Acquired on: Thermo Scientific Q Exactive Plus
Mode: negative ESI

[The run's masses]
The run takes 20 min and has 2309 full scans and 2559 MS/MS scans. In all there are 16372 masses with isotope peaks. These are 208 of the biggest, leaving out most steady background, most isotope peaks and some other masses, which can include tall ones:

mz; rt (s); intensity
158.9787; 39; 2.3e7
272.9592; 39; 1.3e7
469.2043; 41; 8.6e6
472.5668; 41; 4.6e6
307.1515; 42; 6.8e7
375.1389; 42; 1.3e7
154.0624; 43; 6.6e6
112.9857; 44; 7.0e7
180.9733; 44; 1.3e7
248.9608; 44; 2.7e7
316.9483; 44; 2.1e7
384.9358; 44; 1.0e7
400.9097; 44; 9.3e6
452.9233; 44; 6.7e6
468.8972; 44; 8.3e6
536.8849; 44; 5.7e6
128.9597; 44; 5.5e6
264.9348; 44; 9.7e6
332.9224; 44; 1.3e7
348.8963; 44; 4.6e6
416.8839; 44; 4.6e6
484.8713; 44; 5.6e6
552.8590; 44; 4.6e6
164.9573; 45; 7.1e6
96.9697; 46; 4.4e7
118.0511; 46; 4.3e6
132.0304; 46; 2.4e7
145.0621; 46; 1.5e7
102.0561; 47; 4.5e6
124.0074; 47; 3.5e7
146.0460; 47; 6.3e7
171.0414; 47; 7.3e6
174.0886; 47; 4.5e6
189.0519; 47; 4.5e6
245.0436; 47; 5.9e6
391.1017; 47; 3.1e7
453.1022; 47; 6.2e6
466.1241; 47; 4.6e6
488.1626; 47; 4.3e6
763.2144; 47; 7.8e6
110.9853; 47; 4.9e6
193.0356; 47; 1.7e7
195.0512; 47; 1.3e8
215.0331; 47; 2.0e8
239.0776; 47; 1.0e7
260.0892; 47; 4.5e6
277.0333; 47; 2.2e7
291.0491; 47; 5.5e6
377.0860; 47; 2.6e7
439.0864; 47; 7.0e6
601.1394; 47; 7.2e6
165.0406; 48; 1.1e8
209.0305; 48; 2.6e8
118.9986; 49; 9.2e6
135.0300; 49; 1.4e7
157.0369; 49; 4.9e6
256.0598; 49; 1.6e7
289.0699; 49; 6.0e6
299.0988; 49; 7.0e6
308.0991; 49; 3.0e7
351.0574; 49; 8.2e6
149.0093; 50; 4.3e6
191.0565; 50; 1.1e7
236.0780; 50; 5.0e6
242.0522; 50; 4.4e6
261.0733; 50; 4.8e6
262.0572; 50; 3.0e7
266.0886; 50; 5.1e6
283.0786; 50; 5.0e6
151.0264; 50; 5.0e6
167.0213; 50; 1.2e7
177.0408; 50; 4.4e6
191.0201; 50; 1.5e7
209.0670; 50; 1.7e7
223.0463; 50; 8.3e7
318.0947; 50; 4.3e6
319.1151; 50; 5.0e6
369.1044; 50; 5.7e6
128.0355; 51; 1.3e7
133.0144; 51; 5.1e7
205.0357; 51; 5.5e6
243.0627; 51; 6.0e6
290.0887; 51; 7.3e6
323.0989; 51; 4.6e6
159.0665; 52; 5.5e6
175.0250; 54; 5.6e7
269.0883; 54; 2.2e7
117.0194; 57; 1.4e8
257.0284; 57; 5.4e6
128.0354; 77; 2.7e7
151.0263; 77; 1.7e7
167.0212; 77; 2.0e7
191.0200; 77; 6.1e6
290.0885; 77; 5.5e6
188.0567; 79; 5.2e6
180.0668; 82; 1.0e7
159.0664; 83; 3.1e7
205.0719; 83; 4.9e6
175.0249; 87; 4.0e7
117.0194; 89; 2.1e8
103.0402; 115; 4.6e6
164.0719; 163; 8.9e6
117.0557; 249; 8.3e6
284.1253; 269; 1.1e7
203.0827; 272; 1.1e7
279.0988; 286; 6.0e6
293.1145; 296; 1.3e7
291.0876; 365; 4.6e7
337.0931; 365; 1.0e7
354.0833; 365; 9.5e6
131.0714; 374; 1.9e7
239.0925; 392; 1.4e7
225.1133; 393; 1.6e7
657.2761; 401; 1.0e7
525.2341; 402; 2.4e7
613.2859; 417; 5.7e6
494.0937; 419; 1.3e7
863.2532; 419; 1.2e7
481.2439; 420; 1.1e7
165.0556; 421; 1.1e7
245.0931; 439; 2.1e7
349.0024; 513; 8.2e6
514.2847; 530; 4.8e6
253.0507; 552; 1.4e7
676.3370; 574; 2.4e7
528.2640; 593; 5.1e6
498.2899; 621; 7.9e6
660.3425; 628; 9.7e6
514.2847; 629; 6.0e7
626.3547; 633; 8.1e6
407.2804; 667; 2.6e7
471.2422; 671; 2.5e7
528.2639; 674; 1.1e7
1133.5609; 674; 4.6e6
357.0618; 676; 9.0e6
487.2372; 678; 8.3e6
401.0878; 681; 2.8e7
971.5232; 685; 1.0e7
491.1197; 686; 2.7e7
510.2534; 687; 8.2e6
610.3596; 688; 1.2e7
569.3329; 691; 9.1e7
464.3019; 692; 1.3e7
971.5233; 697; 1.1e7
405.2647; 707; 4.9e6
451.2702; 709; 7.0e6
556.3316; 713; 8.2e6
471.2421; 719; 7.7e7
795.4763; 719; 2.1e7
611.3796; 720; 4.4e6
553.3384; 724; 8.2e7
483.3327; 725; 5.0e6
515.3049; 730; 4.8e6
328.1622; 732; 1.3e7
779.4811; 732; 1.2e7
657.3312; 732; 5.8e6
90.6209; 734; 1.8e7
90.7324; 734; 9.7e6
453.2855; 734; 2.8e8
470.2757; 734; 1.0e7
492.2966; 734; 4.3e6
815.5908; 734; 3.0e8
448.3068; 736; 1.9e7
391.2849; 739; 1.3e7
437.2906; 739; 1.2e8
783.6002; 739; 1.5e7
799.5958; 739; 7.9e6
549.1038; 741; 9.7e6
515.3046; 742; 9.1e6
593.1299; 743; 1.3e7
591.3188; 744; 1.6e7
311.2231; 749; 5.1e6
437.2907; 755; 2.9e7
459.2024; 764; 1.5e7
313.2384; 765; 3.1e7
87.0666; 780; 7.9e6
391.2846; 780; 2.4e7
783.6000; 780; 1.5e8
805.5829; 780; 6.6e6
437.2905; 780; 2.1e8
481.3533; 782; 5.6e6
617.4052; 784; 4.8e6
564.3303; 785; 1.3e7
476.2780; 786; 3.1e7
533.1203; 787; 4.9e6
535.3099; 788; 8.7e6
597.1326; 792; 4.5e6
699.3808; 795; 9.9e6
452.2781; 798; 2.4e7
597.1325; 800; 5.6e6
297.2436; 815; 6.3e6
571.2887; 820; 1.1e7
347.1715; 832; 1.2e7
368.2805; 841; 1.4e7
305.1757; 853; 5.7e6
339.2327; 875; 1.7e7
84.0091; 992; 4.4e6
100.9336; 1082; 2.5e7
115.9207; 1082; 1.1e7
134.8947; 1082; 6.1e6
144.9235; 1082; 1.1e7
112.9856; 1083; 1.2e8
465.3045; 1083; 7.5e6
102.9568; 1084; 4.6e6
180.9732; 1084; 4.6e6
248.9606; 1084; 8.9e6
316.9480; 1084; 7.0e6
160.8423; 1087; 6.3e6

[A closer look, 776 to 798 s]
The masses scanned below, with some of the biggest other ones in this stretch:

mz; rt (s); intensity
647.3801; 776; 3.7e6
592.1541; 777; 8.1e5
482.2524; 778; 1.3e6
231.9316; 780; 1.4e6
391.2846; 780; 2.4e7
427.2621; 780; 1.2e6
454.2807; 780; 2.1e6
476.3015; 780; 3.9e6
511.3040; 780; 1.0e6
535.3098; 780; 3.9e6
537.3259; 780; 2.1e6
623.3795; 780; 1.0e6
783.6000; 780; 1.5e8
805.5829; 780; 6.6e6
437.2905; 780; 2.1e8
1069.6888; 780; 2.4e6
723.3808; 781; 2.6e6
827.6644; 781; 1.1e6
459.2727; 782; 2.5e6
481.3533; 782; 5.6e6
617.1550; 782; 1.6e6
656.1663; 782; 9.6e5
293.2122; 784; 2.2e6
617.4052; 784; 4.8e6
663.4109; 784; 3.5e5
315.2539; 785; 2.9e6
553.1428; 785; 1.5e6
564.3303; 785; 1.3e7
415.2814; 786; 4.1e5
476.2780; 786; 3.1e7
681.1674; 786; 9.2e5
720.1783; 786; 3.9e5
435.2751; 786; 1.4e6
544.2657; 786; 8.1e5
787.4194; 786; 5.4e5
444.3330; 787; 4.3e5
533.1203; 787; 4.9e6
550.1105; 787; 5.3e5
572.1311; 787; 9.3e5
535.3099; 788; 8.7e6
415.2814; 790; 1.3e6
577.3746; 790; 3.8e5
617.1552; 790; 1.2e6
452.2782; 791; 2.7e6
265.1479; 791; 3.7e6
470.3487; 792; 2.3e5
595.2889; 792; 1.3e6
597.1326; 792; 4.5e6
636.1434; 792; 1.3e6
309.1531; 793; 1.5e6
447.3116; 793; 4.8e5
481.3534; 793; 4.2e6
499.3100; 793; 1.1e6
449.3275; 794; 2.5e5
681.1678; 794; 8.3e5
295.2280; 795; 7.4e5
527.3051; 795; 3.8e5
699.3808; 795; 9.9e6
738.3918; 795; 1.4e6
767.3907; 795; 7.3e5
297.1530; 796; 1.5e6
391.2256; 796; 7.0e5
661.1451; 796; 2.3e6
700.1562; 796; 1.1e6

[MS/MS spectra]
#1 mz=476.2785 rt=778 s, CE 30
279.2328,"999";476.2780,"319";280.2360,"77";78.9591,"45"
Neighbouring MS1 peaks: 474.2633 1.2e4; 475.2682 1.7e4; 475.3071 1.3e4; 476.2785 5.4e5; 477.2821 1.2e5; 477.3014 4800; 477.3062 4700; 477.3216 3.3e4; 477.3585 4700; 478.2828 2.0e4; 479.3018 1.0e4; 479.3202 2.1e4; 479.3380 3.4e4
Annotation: lysophosphatidylethanolamine; LPE 18:2; C23H44NO7P; [M-H]-. Double-bond position and branching are not determined.
Fragment ions:
- m/z 476.2780 C23H43NO7P- precursor
- m/z 279.2328 C18H31O2-
- m/z 78.9591 O3P-

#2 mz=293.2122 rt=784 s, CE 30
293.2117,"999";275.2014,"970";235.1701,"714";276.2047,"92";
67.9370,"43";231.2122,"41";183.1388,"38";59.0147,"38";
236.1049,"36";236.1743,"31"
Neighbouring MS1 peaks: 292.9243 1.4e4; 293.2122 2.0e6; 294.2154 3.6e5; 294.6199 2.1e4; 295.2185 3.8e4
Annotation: Tentatively the lipid FA 18:3;O (C18H30O3, [M-H]-).
Fragment ions:
- m/z 293.2117 C18H29O3- precursor
- m/z 275.2014 C18H27O2- loss of H2O
- m/z 235.1701 C15H23O2- loss of C3H6O
- m/z 231.2122 C17H27- loss of CH2O3

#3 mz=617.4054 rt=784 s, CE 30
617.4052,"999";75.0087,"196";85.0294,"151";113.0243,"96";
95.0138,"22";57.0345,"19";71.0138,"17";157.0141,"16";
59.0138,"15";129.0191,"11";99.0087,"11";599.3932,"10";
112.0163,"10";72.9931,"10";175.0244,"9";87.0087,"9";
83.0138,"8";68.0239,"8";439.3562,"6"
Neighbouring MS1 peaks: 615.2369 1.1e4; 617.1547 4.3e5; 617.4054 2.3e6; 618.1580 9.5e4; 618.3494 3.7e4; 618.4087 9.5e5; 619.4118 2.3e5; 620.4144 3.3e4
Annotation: Ion C36H57O8-, likely [M-H]- of C36H58O8; structure open.
Fragment ions:
- m/z 617.4052 C36H57O8- precursor
- m/z 599.3932 C36H55O7- loss of H2O
- m/z 175.0244 C6H7O6-
- m/z 157.0141 C6H5O5-
- m/z 129.0191 C5H5O4-
- m/z 113.0243 C5H5O3-
- m/z 99.0087 C4H3O3-
- m/z 95.0138 C5H3O2-
- m/z 87.0087 C3H3O3-
- m/z 85.0294 C4H5O2-
- m/z 83.0138 C4H3O2-
- m/z 75.0087 C2H3O3-
- m/z 72.9931 C2HO3-
- m/z 71.0138 C3H3O2-
- m/z 59.0138 C2H3O2-
- m/z 57.0345 C3H5O-

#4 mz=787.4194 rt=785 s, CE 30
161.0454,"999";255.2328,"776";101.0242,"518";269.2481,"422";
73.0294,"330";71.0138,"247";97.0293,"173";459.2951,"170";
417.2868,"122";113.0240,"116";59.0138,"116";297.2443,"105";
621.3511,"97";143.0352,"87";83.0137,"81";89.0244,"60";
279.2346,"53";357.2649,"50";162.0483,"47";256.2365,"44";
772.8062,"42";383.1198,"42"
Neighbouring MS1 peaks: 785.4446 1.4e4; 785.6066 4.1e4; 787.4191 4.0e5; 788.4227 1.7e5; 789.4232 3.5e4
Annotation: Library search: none. Formula: undetermined.

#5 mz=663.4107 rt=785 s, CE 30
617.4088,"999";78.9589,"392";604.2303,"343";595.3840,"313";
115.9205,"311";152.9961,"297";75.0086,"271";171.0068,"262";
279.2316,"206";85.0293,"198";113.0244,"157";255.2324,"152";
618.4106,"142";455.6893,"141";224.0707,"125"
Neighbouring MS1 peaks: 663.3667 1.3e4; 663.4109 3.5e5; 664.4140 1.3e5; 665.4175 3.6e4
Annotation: Elutes with scan 3, and together they fit one molecule, C36H58O8, as [M-H]- there and [M+HCOO]- here. So this ion is probably C37H59O10-.

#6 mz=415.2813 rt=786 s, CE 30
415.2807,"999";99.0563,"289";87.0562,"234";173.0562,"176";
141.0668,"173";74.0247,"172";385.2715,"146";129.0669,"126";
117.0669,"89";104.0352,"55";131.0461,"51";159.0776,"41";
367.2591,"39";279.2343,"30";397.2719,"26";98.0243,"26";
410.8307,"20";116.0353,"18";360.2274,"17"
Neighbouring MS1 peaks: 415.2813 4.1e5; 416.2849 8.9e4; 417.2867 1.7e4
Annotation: Ion C21H39N2O6-, likely [M-H]- of C21H40N2O6; structure open.
Fragment ions:
- m/z 415.2807 C21H39N2O6- precursor
- m/z 385.2715 C20H37N2O5- loss of CH2O
- m/z 367.2591 C20H35N2O4- loss of CH4O2
- m/z 173.0562 C6H9N2O4-
- m/z 159.0776 C6H11N2O3-
- m/z 141.0668 C6H9N2O2-
- m/z 131.0461 C4H7N2O3-
- m/z 129.0669 C5H9N2O2-
- m/z 117.0669 C4H9N2O2-
- m/z 116.0353 C4H6NO3-
- m/z 104.0352 C3H6NO3-
- m/z 99.0563 C4H7N2O-
- m/z 98.0243 C4H4NO2-
- m/z 87.0562 C3H7N2O-
- m/z 74.0247 C2H4NO2-
Candidates for C21H40N2O6 [M-H]-, with the chance of each:
- CCCCCCCCCCCCCC(O)CC(=O)NCC(=O)NC(CO)C(=O)O (in silico), p=15%
- CC(C)CCCCCCCCCCC(O)CC(=O)NCC(=O)NC(CO)C(=O)O (in silico), p=3%
- other, p=82%

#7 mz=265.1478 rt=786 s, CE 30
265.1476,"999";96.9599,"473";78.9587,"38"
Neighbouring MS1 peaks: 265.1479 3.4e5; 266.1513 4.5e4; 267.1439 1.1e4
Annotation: Ion C12H25O4S-, likely [M-H]- of C12H26O4S; structure open.
Fragment ions:
- m/z 265.1476 C12H25O4S- precursor
- m/z 96.9599 HO4S-

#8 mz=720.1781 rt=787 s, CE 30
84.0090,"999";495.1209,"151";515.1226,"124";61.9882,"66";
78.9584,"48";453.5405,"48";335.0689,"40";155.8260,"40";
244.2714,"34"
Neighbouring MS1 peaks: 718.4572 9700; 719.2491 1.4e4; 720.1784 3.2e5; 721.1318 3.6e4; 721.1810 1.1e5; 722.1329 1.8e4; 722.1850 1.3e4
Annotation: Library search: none. Formula: undetermined.

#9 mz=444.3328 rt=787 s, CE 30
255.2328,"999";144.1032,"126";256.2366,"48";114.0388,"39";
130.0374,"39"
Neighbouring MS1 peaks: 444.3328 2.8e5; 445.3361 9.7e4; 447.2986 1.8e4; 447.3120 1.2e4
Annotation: Ion C24H46NO6-, likely [M+HCOO]- of C23H45NO4; structure open. Likely class: Fatty Acyls.
Fragment ions:
- m/z 255.2328 C16H31O2-
- m/z 144.1032 C7H14NO2-

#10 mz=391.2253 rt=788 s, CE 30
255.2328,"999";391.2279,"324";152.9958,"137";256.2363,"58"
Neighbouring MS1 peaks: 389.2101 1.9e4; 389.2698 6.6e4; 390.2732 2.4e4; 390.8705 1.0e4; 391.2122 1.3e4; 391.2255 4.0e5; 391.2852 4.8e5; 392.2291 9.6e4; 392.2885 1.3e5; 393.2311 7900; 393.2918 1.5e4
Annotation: Ion C19H36O6P-, likely [M-H]- of C19H37O6P; structure open. Likely class: Glycerophospholipids. The spectrum may be mixed.
Fragment ions:
- m/z 391.2279 C19H36O6P- precursor
- m/z 255.2328 C16H31O2-
- m/z 152.9958 C3H6O5P-
Candidates for C19H37O6P [M-H]-, with the chance of each:
- CPA(16:0/0:0), CCCCCCCCCCCCCCCC(=O)OCC1COP(=O)(O)O1, p=48%
- other, p=52%

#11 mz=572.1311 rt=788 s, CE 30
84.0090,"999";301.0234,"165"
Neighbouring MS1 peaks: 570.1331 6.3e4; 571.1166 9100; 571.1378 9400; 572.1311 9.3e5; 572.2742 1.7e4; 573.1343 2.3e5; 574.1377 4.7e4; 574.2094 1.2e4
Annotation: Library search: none. Tentative formulas, best first: C29H22N3O10-, score 0.15.

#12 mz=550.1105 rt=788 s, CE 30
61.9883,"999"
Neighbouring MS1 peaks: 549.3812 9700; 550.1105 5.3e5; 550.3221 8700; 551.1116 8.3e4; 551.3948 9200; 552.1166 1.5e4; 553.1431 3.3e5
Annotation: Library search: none. Tentative formulas, best first: C26H20N3O11-, score 0.40.

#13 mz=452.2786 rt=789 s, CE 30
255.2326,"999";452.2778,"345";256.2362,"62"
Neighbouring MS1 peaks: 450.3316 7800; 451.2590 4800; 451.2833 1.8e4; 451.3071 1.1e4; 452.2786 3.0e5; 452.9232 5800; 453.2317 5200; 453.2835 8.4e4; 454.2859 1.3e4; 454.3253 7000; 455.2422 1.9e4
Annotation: lysophosphatidylethanolamine; LPE 16:0; C21H44NO7P; [M-H]-.
Fragment ions:
- m/z 452.2778 C21H43NO7P- precursor
- m/z 255.2326 C16H31O2-

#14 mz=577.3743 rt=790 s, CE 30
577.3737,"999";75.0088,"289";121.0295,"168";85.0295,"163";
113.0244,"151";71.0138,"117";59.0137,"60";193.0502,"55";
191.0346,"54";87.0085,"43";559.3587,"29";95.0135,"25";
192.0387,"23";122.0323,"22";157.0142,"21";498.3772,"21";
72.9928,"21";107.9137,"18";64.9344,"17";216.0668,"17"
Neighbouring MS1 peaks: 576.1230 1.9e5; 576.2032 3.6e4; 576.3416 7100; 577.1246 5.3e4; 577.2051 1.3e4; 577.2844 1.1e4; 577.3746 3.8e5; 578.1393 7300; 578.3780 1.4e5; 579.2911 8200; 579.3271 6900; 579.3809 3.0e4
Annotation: Ion C33H53O8-, likely [M-H]- of C33H54O8; structure open.
Fragment ions:
- m/z 577.3737 C33H53O8- precursor
- m/z 193.0502 C10H9O4-
- m/z 191.0346 C10H7O4-
- m/z 157.0142 C6H5O5-
- m/z 121.0295 C7H5O2-
- m/z 113.0244 C5H5O3-
- m/z 95.0135 C5H3O2-
- m/z 87.0085 C3H3O3-
- m/z 85.0295 C4H5O2-
- m/z 75.0088 C2H3O3-
- m/z 72.9928 C2HO3-
- m/z 71.0138 C3H3O2-
- m/z 59.0137 C2H3O2-

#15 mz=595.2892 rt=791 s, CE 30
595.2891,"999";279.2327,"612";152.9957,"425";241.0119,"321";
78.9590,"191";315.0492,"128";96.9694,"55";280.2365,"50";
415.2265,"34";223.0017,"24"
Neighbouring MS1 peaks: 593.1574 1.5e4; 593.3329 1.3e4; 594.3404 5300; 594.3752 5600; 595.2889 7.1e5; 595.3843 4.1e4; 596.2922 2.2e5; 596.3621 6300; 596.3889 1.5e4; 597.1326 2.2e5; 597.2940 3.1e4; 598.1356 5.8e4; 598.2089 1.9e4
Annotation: Level 3: LPI 18:2 | C27H49O12P | [M-H]-.
Fragment ions:
- m/z 595.2891 C27H48O12P- precursor
- m/z 415.2265 C21H36O6P-
- m/z 315.0492 C9H16O10P-
- m/z 279.2327 C18H31O2-
- m/z 241.0119 C6H10O8P-
- m/z 152.9957 C3H6O5P-
- m/z 96.9694 H2O4P-
- m/z 78.9590 O3P-

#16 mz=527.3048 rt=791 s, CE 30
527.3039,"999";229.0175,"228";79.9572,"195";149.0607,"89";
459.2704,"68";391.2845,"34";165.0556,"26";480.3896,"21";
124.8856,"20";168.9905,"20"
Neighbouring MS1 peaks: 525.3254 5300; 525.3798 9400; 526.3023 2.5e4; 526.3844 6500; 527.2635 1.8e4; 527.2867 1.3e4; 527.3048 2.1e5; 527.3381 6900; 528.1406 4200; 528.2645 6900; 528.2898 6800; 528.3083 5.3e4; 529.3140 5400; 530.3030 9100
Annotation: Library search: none. Tentative formulas, best first: C28H47O7S-, score 0.11.

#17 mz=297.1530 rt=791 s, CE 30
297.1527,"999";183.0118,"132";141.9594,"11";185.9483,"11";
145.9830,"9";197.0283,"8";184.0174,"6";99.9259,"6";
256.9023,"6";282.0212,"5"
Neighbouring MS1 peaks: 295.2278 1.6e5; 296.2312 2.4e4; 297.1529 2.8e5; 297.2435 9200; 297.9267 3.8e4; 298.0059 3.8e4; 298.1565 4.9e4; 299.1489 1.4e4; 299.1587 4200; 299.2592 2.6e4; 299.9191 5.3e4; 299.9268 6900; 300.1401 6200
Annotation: Ion C16H25O3S-, likely [M-H]- of C16H26O3S; structure open.
Fragment ions:
- m/z 297.1527 C16H25O3S- precursor
- m/z 197.0283 C9H9O3S-
- m/z 183.0118 C8H7O3S-
Candidates for C16H26O3S [M-H]-, with the chance of each:
- 4-decan-5-ylbenzenesulfonic acid, CCCCCC(CCCC)c1ccc(S(=O)(=O)O)cc1, p=10%
- other, p=90%

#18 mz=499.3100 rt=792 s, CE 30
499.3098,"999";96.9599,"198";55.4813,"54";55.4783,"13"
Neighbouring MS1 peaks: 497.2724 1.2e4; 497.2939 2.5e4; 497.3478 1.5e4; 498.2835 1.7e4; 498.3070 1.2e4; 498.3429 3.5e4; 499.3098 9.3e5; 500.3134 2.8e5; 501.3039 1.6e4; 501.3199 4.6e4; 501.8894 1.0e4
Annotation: Ion C27H47O6S-, likely [M-H]- of C27H48O6S; structure open. This scan alone may not settle the call.
Fragment ions:
- m/z 499.3098 C27H47O6S- precursor
- m/z 96.9599 HO4S-
Candidates for C27H48O6S [M-H]-, with the chance of each:
- CC(C)CCCC(C)C1CCC2C3CC(O)C4(O)CC(OS(=O)(=O)O)CCC4(C)C3CCC12C, p=26%
- CC(C)C(CCC(C)C1CCC2C3C(O)CC4CC(O)CCC4(C)C3CCC12C)OS(=O)(=O)O, p=7%
- CCC1C(O)C2C3CCC(C(C)CCC(C)OS(=O)(=O)O)C3(C)CCC2C2(C)CCC(O)CC12, p=4%
- CC(CCC(O)(OS(=O)(=O)O)C(C)C)C1CCC2C3C(O)CC4CCCCC4(C)C3CCC12C, p=3%
- CC(C)C(CCC(C)C1CCC2C3CCC4C(O)CC(O)CC4(C)C3CCC12C)OS(=O)(=O)O, p=3%
- other, p=57%

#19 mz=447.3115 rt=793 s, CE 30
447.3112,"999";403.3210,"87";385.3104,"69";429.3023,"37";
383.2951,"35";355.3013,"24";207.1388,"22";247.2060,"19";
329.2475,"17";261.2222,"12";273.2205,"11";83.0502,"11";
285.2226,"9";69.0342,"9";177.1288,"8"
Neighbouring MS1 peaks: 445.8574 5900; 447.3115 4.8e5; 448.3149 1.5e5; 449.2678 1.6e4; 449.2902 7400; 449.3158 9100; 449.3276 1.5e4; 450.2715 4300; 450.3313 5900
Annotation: Ion C27H43O5-, likely [M-H]- of C27H44O5; structure open. Likely class: Steroids and steroid derivatives.
Fragment ions:
- m/z 447.3112 C27H43O5- precursor
- m/z 403.3210 C26H43O3- loss of CO2
- m/z 385.3104 C26H41O2- loss of CH2O3
- m/z 383.2951 C26H39O2- loss of CH2O2 + H2O
- m/z 355.3013 C25H39O- loss of C2H4O4
- m/z 329.2475 C22H33O2-
- m/z 285.2226 C20H29O-
- m/z 261.2222 C18H29O-
- m/z 247.2060 C17H27O-
- m/z 207.1388 C13H19O2-
- m/z 177.1288 C12H17O-
- m/z 83.0502 C5H7O-
- m/z 69.0342 C4H5O-
Candidates for C27H44O5 [M-H]-, with the chance of each:
- CC(=CCCC(C)C1CCC2C3C(O)CC4CC(O)CCC4(C)C3CC(O)C12C)C(=O)O, p=15%
- other, p=85%

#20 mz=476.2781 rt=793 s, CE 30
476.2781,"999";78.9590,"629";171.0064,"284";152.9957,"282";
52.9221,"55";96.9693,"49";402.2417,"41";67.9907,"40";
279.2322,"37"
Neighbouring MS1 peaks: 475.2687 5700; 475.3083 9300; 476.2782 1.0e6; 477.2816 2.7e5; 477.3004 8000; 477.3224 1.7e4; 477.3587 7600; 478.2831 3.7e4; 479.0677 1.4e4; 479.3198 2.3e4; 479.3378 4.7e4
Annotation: Likely GP-NAE 18:2, CCCCCC=CCC=CCCCCCCCC(=O)NCCOP(=O)(O)OCC(O)CO or a close isomer (C23H44NO7P, [M-H]-). Likely class: Glycerophospholipids.
Fragment ions:
- m/z 476.2781 C23H43NO7P- precursor
- m/z 402.2417 C20H37NO5P- loss of C3H6O2
- m/z 279.2322 C18H31O2-
- m/z 171.0064 C3H8O6P-
- m/z 152.9957 C3H6O5P-
- m/z 96.9693 H2O4P-
- m/z 78.9590 O3P-

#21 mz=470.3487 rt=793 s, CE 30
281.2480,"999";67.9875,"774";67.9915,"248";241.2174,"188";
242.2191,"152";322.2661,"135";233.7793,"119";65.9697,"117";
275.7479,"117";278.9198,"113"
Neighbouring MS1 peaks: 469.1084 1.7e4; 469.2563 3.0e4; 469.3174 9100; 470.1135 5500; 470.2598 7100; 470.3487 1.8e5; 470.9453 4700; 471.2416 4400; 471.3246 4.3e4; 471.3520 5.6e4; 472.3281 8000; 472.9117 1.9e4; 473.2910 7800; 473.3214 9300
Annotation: Best ion formula, uncertain: C26H48NO6-.

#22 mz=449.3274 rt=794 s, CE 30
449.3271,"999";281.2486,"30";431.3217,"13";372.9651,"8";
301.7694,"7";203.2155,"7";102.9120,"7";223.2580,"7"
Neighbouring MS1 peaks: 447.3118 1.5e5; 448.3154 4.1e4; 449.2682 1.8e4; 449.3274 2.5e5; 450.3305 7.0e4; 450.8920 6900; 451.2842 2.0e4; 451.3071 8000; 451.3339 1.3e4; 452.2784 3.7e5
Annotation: Best ion formula, uncertain: C27H45O5-.

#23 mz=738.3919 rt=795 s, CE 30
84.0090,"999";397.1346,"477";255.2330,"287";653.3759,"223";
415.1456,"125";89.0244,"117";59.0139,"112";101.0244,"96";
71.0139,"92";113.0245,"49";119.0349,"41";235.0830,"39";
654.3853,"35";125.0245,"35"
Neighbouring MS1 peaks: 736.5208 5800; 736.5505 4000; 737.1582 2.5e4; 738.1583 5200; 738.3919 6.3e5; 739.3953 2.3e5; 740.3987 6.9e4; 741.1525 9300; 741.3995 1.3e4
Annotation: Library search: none. Tentative formulas, best first: C47H52N3O5-, score 0.43.

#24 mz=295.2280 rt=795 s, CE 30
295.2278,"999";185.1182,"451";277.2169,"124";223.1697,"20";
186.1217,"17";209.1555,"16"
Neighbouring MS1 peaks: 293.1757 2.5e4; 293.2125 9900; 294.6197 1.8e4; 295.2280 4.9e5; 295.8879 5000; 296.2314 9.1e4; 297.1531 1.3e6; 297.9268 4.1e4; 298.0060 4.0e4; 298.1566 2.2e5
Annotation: Composition C18H31O3-; not identified further. Likely class: Fatty Acyls.
Fragment ions:
- m/z 295.2278 C18H31O3- precursor
- m/z 277.2169 C18H29O2- loss of H2O
- m/z 223.1697 C14H23O2- loss of C4H8O
- m/z 185.1182 C10H17O3-

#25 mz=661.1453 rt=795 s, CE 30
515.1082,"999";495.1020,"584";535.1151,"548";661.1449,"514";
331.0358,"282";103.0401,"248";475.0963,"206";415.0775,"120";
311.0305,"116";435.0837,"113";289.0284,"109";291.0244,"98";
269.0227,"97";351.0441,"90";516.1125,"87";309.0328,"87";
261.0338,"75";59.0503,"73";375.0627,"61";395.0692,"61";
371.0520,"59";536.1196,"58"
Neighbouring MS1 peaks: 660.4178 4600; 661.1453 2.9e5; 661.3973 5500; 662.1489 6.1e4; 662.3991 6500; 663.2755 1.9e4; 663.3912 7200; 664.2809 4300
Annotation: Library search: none. Formula: undetermined.

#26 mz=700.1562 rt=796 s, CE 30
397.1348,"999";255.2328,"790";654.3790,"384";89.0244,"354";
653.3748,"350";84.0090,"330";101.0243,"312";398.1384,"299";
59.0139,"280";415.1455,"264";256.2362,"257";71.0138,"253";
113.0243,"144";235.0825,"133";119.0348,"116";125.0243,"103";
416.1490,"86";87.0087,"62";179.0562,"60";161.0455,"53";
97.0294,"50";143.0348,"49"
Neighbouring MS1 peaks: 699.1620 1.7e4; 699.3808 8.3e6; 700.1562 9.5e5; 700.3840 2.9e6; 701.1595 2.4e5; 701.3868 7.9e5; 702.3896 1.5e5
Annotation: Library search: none. Formula: undetermined. The spectrum may be mixed.

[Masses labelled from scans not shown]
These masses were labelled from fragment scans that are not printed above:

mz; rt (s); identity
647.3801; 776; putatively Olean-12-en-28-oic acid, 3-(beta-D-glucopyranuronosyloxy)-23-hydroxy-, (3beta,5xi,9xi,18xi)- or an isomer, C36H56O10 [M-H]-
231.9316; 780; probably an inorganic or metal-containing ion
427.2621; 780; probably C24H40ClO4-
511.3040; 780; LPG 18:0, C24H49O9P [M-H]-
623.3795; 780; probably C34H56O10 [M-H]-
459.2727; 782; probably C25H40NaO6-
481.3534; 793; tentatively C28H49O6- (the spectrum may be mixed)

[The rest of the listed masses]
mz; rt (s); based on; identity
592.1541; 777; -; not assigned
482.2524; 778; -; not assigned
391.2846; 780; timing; probably [M-H]- of the molecule that gives 427.2621 (C24H40O4)
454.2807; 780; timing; probably [M+NO3]- of the molecule that gives 427.2621 (C24H40O4)
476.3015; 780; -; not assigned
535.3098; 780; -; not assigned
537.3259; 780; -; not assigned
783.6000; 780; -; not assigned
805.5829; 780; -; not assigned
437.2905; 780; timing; probably [M+HCOO]- of the molecule that gives 427.2621 (C24H40O4)
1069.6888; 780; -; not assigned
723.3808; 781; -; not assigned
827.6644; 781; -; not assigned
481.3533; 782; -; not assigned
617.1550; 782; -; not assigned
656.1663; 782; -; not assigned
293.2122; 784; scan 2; tentatively FA 18:3;O, C18H30O3 [M-H]-
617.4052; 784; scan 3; probably C36H58O8 [M-H]-
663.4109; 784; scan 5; tentatively C37H59O10-
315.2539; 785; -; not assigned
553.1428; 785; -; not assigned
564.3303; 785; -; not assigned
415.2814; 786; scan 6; probably C21H40N2O6 [M-H]-
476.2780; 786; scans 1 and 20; LPE 18:2, C23H44NO7P [M-H]-
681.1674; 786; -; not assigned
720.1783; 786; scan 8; not assigned
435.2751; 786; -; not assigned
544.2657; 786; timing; probably [M-H+HCOONa]- of the molecule that gives 476.2780 (LPE 18:2)
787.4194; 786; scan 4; not assigned
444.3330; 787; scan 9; probably C23H45NO4 [M+HCOO]-
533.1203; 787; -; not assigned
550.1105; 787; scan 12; not assigned
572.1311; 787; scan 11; not assigned
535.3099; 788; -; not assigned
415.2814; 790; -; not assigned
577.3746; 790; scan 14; probably C33H54O8 [M-H]-
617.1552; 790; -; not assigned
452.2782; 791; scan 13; LPE 16:0, C21H44NO7P [M-H]-
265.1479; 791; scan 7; probably C12H26O4S [M-H]-
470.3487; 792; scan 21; tentatively C26H48NO6-
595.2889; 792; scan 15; LPI 18:2, C27H49O12P [M-H]-
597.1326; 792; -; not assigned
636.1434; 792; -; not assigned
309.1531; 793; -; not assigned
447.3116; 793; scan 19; probably C27H44O5 [M-H]-
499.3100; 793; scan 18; probably C27H48O6S [M-H]-
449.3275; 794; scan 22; tentatively C27H45O5-
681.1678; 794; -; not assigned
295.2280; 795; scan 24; C18H31O3-
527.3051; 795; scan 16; not assigned
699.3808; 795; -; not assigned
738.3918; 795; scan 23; not assigned
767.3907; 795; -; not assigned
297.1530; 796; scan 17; probably C16H26O3S [M-H]-
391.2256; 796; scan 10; probably C19H37O6P [M-H]- (the spectrum may be mixed)
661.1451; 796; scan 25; not assigned
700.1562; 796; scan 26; not assigned

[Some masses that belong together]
- At 780 s, 4 masses probably come from one molecule, C24H40O4: 427.2621 [M+Cl]-, 391.2846 [M-H]-, 437.2905 [M+HCOO]- and 454.2807 [M+NO3]-.
- At 786 s, 2 masses probably come from one molecule, LPE 18:2 (C23H44NO7P): 476.2780 [M-H]- and 544.2657 [M-H+HCOONa]-.